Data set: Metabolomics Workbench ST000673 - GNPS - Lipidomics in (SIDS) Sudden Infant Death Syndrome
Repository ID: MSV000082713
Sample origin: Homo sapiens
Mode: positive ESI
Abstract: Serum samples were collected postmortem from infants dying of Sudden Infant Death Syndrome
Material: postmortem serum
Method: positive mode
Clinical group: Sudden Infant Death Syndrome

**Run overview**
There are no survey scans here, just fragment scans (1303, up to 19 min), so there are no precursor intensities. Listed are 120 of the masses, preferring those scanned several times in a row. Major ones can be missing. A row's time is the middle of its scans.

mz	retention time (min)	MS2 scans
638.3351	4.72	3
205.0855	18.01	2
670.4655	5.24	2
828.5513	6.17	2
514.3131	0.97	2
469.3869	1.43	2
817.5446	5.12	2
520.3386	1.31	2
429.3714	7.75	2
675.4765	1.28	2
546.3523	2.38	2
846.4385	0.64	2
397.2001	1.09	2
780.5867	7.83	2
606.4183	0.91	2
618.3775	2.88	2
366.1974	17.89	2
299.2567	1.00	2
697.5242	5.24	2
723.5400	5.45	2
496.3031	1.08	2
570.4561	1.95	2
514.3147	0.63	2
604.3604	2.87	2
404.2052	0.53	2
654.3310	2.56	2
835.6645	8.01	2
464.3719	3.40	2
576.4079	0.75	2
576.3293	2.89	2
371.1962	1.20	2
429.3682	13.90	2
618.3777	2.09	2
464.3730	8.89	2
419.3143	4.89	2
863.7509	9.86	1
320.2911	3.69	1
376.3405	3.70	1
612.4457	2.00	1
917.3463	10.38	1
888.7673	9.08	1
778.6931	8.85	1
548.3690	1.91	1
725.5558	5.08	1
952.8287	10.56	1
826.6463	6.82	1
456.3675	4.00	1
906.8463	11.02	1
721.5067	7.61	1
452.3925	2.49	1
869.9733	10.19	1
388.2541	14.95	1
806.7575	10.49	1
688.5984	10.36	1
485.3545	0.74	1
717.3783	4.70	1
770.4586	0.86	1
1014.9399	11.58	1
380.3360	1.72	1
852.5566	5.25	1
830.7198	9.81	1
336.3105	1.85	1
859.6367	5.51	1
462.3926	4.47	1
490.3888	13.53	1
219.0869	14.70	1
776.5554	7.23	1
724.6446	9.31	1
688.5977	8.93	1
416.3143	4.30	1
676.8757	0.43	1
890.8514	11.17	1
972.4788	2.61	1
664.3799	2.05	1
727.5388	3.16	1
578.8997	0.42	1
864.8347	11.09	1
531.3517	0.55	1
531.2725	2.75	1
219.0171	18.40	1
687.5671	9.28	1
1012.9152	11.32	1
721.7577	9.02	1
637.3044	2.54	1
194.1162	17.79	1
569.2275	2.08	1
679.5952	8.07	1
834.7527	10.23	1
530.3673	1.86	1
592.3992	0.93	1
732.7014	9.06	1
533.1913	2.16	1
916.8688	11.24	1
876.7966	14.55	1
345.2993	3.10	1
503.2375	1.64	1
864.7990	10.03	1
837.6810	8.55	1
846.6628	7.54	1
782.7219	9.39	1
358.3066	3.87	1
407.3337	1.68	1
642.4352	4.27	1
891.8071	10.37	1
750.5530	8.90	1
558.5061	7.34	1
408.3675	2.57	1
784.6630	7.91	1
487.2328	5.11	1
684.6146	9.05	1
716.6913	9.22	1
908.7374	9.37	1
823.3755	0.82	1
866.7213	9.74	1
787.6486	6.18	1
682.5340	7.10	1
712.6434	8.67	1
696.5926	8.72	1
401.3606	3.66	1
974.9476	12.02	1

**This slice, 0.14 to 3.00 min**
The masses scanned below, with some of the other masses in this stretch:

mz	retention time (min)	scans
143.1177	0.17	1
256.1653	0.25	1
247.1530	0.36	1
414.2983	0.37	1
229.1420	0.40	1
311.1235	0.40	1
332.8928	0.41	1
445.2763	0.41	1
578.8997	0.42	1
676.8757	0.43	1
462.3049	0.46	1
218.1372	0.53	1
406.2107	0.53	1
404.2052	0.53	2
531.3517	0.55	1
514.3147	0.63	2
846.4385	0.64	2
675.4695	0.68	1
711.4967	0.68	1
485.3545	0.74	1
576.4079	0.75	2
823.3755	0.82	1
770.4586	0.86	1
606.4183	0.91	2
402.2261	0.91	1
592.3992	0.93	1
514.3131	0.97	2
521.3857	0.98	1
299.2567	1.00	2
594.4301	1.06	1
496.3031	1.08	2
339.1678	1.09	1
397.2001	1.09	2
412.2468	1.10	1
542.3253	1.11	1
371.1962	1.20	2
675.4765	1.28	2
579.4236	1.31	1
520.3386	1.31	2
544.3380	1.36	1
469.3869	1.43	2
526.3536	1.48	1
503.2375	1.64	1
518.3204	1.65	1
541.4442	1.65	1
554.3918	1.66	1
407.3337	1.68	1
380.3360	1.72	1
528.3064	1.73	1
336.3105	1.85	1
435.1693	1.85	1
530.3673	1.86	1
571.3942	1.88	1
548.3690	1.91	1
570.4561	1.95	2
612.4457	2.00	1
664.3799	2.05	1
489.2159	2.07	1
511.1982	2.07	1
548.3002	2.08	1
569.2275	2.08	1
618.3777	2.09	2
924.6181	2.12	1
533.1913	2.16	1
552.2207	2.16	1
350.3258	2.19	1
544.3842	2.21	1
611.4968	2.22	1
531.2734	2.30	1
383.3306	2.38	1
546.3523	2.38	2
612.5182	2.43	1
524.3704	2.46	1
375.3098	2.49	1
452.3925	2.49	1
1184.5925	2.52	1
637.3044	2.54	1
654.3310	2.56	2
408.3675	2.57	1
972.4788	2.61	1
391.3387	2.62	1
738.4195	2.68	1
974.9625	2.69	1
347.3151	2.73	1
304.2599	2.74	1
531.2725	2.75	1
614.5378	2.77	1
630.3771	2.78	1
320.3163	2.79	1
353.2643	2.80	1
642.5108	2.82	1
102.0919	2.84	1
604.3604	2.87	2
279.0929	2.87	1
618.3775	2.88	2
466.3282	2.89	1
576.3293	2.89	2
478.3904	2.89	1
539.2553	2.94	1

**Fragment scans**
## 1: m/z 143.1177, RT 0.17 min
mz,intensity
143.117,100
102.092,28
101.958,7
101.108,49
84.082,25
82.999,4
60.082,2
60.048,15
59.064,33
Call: The ion is C7H15N2O+.
Fragment ions:
- 84.082 = C5H10N+ (C2H5NO lost)
- 101.108 = C5H13N2+ (C2H2O lost)
- 102.092 = C5H12NO+ (C2H3N lost)
- 143.117 = precursor

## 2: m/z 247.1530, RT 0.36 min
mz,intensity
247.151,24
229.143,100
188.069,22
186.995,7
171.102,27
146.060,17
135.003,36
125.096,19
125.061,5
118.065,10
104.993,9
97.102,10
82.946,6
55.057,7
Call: C12H23O5+; most likely C12H22O5 as [M+H]+. No structure assigned.
Ranked candidates for C12H22O5 [M+H]+:
- 9-(3-hydroxypropoxy)-9-oxononanoic acid, O=C(O)CCCCCCCC(=O)OCCCO: 0.40
- 9-(2-hydroxypropoxy)-9-oxononanoic acid, CC(O)COC(=O)CCCCCCCC(=O)O: 0.10
- 9-(2-methoxyethoxy)-9-oxononanoic acid, COCCOC(=O)CCCCCCCC(=O)O: 0.03
- none of these: 0.47
Fragment ions:
- 97.102 = C7H13+ (C5H10O5 lost)
- 125.061 = C7H9O2+
- 125.096 = C8H13O+ (C4H10O4 lost)
- 171.102 = C9H15O3+ (C3H8O2 lost)
- 229.143 = C12H21O4+ (H2O lost)

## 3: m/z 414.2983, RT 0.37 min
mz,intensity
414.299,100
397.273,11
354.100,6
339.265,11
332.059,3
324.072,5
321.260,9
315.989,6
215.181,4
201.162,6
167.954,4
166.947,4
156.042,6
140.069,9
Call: Mass differences fit NH3 to 397.273. Formula: undetermined. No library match.

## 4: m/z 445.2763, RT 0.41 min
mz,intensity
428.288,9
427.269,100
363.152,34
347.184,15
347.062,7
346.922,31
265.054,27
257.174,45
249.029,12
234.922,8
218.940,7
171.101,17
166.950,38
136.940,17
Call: C23H41O8+; most likely C23H40O8 as [M+H]+. No structure assigned.
Ranked candidates for C23H40O8 [M+H]+:
- CC(C)(COC(=O)CCCCCCCC(=O)O)COC(=O)CCCCCCCC(=O)O (in silico): 0.11
- none of these: 0.89
Fragment ions:
- 171.101 = C9H15O3+
- 257.174 = C14H25O4+ (C9H16O4 lost)
- 347.184 = C20H27O5+
- 427.269 = C23H39O7+ (H2O lost)

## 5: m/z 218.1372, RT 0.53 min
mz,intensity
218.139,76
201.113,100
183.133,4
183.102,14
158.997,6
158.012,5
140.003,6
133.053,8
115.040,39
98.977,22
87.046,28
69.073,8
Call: C10H20NO4+; most likely C10H16O4 as [M+NH4]+. No structure assigned. A better scan would help confirm this.
Ranked candidates for C10H16O4 [M+NH4]+:
- 2,2-diethyl-1,3-dioxocane-4,8-dione, CCC1(CC)OC(=O)CCCC(=O)O1: 0.10
- 2-tert-butyl-1,3-dioxocane-4,8-dione, CC(C)(C)C1OC(=O)CCCC(=O)O1: 0.03
- none of these: 0.87
Fragment ions:
- 183.102 = C10H15O3+ (H2O + NH3 lost)
- 201.113 = C10H17O4+ (NH3 lost)
- 218.139 = precursor

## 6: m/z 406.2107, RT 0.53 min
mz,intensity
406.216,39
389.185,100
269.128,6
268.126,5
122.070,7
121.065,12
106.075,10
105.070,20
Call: Formula C20H34NO4P ([M+Na]+), rings plus double bonds: 5. No structure assigned.
Fragment ions:
- 105.070 = C8H9+
- 121.065 = C8H9O+
- 269.128 = C12H23NaO3P+ (C8H11NO lost)
- 389.185 = C20H31NaO4P+ (NH3 lost)
- 406.216 = precursor

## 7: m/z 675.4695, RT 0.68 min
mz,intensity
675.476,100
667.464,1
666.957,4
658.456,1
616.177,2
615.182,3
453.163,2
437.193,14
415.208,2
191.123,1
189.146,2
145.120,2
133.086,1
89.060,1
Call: Small ions: 133.086 C6H13O3+, 89.060 C4H9O2+. Formula: undetermined. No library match.

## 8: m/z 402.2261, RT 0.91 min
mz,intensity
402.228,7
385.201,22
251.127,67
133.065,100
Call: Ion formula probably C23H32NO5+.
Fragment ions:
- 133.065 = C9H9O+
- 251.127 = C14H19O4+ (C9H13NO lost)
- 385.201 = C23H29O5+ (NH3 lost)
- 402.228 = precursor

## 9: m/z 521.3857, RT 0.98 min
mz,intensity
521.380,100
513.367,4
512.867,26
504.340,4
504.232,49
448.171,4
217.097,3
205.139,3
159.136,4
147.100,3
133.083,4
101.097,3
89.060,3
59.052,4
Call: Small ions: 101.097 C6H13O+, 89.060 C4H9O2+. Formula: undetermined. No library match.

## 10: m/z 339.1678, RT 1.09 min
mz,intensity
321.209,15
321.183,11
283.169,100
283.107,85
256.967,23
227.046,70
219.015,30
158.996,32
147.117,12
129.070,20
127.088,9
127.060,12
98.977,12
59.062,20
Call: Small ions: 147.117 C11H15+, 129.070 C10H9+. Formula: undetermined. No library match.

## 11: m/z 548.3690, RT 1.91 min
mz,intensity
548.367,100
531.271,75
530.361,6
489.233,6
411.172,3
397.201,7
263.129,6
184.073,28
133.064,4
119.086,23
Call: lysophosphatidylcholine; LPC 20:2; C28H54NO7P; [M+H]+.
Fragment ions:
- 119.086 = C9H11+
- 133.064 = C9H9O+
- 184.073 = C5H15NO4P+
- 263.129 = C15H19O4+
- 530.361 = C28H53NO6P+ (H2O lost)
- 548.367 = precursor

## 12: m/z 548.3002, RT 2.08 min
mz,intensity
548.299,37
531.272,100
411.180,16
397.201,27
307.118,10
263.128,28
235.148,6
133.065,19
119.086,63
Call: C33H42NO6+; most likely C33H38O6 as [M+NH4]+. No structure assigned.
Fragment ions:
- 119.086 = C9H11+
- 133.065 = C9H9O+
- 235.148 = C18H19+
- 263.128 = C15H19O4+
- 307.118 = C16H19O6+
- 397.201 = C24H29O5+ (C9H13NO lost)
- 411.180 = C24H27O6+ (C9H15N lost)
- 531.272 = C33H39O6+ (NH3 lost)
- 548.299 = precursor

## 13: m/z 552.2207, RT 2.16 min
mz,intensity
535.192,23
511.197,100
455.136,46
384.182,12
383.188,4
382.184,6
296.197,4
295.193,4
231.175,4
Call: Formula candidates: C28H35NNaO9+, score 0.12. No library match.

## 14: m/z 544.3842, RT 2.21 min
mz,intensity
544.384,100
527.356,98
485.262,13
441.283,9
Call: Formula: undetermined. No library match.

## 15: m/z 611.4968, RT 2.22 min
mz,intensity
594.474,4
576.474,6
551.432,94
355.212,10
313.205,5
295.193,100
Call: Formula candidates: C35H67N2O6+, score 0.49. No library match.

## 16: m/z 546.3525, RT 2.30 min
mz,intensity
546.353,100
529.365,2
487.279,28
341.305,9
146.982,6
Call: Likely the lipid LPC 18:0 (C26H54NO7P, [M+Na]+).
Fragment ions:
- 146.982 = C2H5NaO4P+
- 341.305 = C21H41O3+
- 487.279 = C23H45NaO7P+ (C3H9N lost)
- 546.353 = precursor

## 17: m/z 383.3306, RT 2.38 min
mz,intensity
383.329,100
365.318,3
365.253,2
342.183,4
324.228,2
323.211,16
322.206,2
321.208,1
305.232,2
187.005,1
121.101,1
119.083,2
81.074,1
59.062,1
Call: Small ions: 121.101 C9H13+. Formula: undetermined. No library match.

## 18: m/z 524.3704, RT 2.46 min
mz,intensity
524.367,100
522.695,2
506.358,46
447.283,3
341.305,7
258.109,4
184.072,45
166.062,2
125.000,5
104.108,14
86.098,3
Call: Appears at about the same time as scan 16, and the two masses fit one molecule, C26H54NO7P, as [M+Na]+ there and [M+H]+ here. [M+H]+ of LPC 18:0, C26H54NO7P (rule-based lipid annotation). The spectrum gives chain length, not branching or attachment site.
Fragment ions:
- 104.108 = C5H14NO+
- 125.000 = C2H6O4P+
- 166.062 = C5H13NO3P+
- 258.109 = C8H21NO6P+
- 341.305 = C21H41O3+ (C5H14NO4P lost)
- 506.358 = C26H53NO6P+ (H2O lost)
- 524.367 = precursor

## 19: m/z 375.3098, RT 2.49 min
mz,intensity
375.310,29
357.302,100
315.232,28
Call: Formula candidates: C22H39N4O+, score 0.77. The first would be C22H38N4O as [M+H]+. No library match.

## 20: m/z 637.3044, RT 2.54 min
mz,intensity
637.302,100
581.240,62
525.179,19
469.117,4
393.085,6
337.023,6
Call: Ion formula probably C33H51O8P2+. Another ion of the same compound would help confirm this.
Fragment ions:
- 337.023 = C11H15O8P2+
- 393.085 = C15H23O8P2+
- 469.117 = C21H27O8P2+ (C12H24 lost)
- 525.179 = C25H35O8P2+ (C8H16 lost)
- 581.240 = C29H43O8P2+ (C4H8 lost)
- 637.302 = precursor

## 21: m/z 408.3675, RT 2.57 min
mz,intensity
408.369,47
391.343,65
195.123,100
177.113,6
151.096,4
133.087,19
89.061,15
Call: [M+NH4]+ of C22H46O5; a weak lead is 2-[2-[2-(2-tetradecoxyethoxy)ethoxy]ethoxy]ethanol, CCCCCCCCCCCCCCOCCOCCOCCOCCO or something close to it. Likely class: Organooxygen compounds.
Fragment ions:
- 151.096 = C6H15O4+
- 195.123 = C8H19O5+
- 391.343 = C22H47O5+ (NH3 lost)
- 408.369 = precursor

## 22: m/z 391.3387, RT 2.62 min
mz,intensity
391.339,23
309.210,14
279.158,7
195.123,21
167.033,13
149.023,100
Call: Appears at about the same time as scan 21, and together they fit one molecule, C22H46O5, as [M+NH4]+ there and [M+H]+ here. So this ion is probably C22H47O5+.

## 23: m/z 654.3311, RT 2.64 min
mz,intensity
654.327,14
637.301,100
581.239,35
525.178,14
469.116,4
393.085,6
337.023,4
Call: C33H54NO8P2+; most likely C33H50O8P2 as [M+NH4]+. No structure assigned.

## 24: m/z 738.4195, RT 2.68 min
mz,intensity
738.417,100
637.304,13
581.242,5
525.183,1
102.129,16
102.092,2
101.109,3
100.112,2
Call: Small ions: 102.129 C6H16N+, 102.092 C5H12NO+, 100.112 C6H14N+. Formula: undetermined. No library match.

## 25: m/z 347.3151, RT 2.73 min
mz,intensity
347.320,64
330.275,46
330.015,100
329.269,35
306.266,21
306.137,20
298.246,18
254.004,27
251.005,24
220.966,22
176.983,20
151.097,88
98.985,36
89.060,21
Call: Ion formula probably C20H43O4+. A better scan would help confirm this.

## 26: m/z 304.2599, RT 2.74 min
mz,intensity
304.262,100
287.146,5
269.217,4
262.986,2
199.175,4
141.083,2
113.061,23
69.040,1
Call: The ion is C18H35NNaO+. Another ion of the same compound would help confirm this.

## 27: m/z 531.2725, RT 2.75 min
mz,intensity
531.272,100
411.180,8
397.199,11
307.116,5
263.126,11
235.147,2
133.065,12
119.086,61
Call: Formula candidates: C33H39O6+, score 0.63. If C33H39O6+: peaks explained: 411.180 C24H27O6+, 397.199 C24H29O5+, 307.116 C16H19O6+, 263.126 C15H19O4+, 235.147 C18H19+, 133.065 C9H9O+, 119.086 C9H11+. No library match.

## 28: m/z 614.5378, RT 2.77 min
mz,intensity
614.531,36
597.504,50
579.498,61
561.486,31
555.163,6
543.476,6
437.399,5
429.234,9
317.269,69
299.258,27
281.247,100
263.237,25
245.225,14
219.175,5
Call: C36H72NO6+; most likely C36H68O6 as [M+NH4]+. No structure assigned.
Fragment ions:
- 219.175 = C15H23O+
- 245.225 = C18H29+
- 263.237 = C18H31O+
- 281.247 = C18H33O2+
- 299.258 = C18H35O3+
- 317.269 = C18H37O4+
- 437.399 = C28H53O3+ (C8H19NO3 lost)
- 543.476 = C36H63O3+
- 561.486 = C36H65O4+ (2 H2O + NH3 lost)
- 579.498 = C36H67O5+ (H2O + NH3 lost)
- 614.531 = precursor

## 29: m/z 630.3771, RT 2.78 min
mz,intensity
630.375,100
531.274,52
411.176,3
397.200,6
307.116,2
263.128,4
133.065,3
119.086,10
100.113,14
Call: Small ions: 119.086 C9H11+, 100.113 C6H14N+. Formula candidates: C32H57NO9P+, score 0.23. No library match.

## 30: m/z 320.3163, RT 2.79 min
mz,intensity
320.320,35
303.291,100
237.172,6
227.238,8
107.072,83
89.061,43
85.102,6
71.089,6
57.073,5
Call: Mass differences fit NH3 to 303.291. Small ions: 85.102 C6H13+. Formula: undetermined. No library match.

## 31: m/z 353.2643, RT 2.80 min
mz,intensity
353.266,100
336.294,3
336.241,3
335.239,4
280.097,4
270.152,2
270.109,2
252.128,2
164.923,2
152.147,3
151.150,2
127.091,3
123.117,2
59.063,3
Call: Ion formula probably C19H38NaO4+. Another ion of the same compound would help confirm this.

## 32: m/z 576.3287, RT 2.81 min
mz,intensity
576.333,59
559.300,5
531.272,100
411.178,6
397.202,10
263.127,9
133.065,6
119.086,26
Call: Mass differences fit C2H7N to 531.272. Formula candidates: C28H51NO9P+, score 0.81. The first would be C28H50NO9P as [M+H]+. If C28H51NO9P+: fragments: 559.300 C28H48O9P+, 531.272 C26H44O9P+, 411.178 C17H32O9P+, 263.127 C15H19O4+, 133.065 C9H9O+, 119.086 C9H11+. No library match.

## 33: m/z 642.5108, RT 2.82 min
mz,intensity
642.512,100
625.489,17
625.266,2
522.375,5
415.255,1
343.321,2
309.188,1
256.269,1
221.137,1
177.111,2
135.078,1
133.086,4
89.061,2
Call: [M+NH4]+ of C33H68O10; a weak lead is CCCCCCCCCCCCCCCOCCOCCOCCOCCOCCOCCOCCOCCOCCO or something close to it. Likely class: Organooxygen compounds.
Fragment ions:
- 133.086 = C6H13O3+
- 221.137 = C10H21O5+
- 343.321 = C21H43O3+
- 415.255 = C18H39O10+
- 625.489 = C33H69O10+ (NH3 lost)
- 642.512 = precursor

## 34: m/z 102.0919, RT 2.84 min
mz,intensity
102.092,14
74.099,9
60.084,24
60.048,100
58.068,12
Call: Ion formula probably C5H12NO+.

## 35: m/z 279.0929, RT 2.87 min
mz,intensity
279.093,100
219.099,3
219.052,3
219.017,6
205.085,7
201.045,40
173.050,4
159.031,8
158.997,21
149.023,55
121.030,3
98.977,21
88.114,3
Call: The ion is C18H16OP+.

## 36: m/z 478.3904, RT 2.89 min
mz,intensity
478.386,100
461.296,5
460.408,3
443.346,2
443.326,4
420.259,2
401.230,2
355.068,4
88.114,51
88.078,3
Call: The ion is C29H52NO4+. A better scan would help confirm this.

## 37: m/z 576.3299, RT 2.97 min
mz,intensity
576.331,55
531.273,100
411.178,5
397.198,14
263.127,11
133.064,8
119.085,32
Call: Mass differences fit C2H7N to 531.273. Small ions: 119.085 C9H11+. Formula candidates: C28H51NO9P+, score 0.25. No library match.

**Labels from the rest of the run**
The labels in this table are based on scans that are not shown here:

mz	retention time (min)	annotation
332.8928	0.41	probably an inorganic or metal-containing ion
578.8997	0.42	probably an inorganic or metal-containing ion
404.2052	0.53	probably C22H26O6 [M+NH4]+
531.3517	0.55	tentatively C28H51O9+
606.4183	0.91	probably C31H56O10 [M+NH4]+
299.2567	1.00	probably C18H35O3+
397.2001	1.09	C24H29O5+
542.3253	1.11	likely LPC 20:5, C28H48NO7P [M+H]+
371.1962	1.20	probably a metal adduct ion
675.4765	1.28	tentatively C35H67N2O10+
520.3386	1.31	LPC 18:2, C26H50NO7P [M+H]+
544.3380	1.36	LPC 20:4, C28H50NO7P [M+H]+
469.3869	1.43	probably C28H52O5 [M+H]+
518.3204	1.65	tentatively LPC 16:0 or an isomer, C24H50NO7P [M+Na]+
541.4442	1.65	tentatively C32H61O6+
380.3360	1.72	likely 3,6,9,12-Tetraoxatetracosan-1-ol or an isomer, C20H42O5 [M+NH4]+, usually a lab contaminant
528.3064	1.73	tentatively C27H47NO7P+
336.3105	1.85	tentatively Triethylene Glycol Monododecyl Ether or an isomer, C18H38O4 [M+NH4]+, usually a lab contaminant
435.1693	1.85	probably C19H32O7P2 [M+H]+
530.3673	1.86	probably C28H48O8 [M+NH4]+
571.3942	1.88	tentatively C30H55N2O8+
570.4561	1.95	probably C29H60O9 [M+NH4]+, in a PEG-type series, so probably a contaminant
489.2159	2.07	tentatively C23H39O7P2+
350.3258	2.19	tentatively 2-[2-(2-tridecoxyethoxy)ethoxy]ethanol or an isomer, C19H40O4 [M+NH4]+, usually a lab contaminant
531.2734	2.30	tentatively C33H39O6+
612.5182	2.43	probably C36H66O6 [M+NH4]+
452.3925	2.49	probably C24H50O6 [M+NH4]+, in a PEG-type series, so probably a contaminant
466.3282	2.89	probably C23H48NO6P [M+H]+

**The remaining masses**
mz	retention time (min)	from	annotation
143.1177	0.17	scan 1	C7H15N2O+
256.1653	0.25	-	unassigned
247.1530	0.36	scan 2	probably C12H22O5 [M+H]+
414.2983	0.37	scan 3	unassigned
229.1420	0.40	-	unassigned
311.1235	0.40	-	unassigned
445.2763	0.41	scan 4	probably C23H40O8 [M+H]+
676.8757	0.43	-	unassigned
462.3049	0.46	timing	probably [M+NH4]+ of the molecule that gives 445.2763 (C23H40O8)
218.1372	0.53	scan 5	probably C10H16O4 [M+NH4]+
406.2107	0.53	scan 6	probably C20H34NO4P [M+Na]+
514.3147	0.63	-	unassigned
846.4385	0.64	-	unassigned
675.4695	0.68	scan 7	unassigned
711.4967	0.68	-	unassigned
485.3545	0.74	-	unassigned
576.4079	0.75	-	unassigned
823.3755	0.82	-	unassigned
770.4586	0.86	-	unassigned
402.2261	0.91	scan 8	tentatively C23H32NO5+
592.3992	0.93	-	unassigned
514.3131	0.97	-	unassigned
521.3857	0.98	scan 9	unassigned
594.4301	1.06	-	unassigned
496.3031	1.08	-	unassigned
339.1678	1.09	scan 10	unassigned
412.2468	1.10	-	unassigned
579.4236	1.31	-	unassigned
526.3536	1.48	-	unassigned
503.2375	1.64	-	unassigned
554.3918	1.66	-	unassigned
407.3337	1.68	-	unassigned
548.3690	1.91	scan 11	LPC 20:2, C28H54NO7P [M+H]+
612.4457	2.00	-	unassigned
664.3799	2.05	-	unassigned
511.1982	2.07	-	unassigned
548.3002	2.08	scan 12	probably C33H38O6 [M+NH4]+
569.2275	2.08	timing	probably [M+K]+ of the molecule that gives 548.3002 (C33H38O6)
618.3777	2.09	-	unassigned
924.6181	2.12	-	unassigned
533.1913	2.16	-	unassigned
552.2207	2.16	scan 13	unassigned
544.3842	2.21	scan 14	unassigned
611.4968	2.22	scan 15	unassigned
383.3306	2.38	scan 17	unassigned
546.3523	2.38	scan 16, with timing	probably [M+Na]+ of the molecule that gives 524.3704 (LPC 18:0)
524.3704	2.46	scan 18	LPC 18:0, C26H54NO7P [M+H]+
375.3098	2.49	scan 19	unassigned
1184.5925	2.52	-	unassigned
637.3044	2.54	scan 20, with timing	probably [M+H]+ of the molecule that gives 654.3310 (C33H50O8P2)
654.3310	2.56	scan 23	probably C33H50O8P2 [M+NH4]+
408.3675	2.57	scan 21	tentatively 2-[2-[2-(2-tetradecoxyethoxy)ethoxy]ethoxy]ethanol or an isomer, C22H46O5 [M+NH4]+, usually a lab contaminant
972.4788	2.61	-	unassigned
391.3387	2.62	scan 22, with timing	probably [M+H]+ of the molecule that gives 408.3675 (C22H46O5), usually a lab contaminant
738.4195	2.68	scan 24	unassigned
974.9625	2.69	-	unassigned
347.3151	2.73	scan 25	tentatively C20H43O4+
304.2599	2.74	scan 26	probably C18H35NNaO+
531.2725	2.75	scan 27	unassigned
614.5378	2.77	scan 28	probably C36H68O6 [M+NH4]+
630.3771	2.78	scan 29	unassigned
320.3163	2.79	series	likely an ethoxylated polymer, in a series with steps of C2H4O
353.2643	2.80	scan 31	tentatively C19H38NaO4+
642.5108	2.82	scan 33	tentatively CCCCCCCCCCCCCCCOCCOCCOCCOCCOCCOCCOCCOCCOCCO or an isomer, C33H68O10 [M+NH4]+, usually a lab contaminant
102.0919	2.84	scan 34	tentatively C5H12NO+
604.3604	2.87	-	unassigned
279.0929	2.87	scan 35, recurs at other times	probably C18H16OP+ (perhaps background, or a peak's tail)
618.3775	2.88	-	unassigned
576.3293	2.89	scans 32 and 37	unassigned
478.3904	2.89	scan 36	probably C29H52NO4+
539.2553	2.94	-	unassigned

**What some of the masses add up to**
- At 0.41 min, 2 masses probably come from one molecule, C23H40O8: 445.2763 [M+H]+ and 462.3049 [M+NH4]+.
- At 2.08 min, 2 masses probably come from one molecule, C33H38O6: 548.3002 [M+NH4]+ and 569.2275 [M+K]+.
- At 2.46 min, 2 masses probably come from one molecule, LPC 18:0 (C26H54NO7P): 524.3704 [M+H]+ and 546.3523 [M+Na]+.
- At 2.56 min, 2 masses probably come from one molecule, C33H50O8P2: 654.3310 [M+NH4]+ and 637.3044 [M+H]+.
- At 2.57 min, 2 masses probably come from one molecule, tentatively 2-[2-[2-(2-tetradecoxyethoxy)ethoxy]ethoxy]ethanol or an isomer (C22H46O5), usually a lab contaminant: 408.3675 [M+NH4]+ and 391.3387 [M+H]+.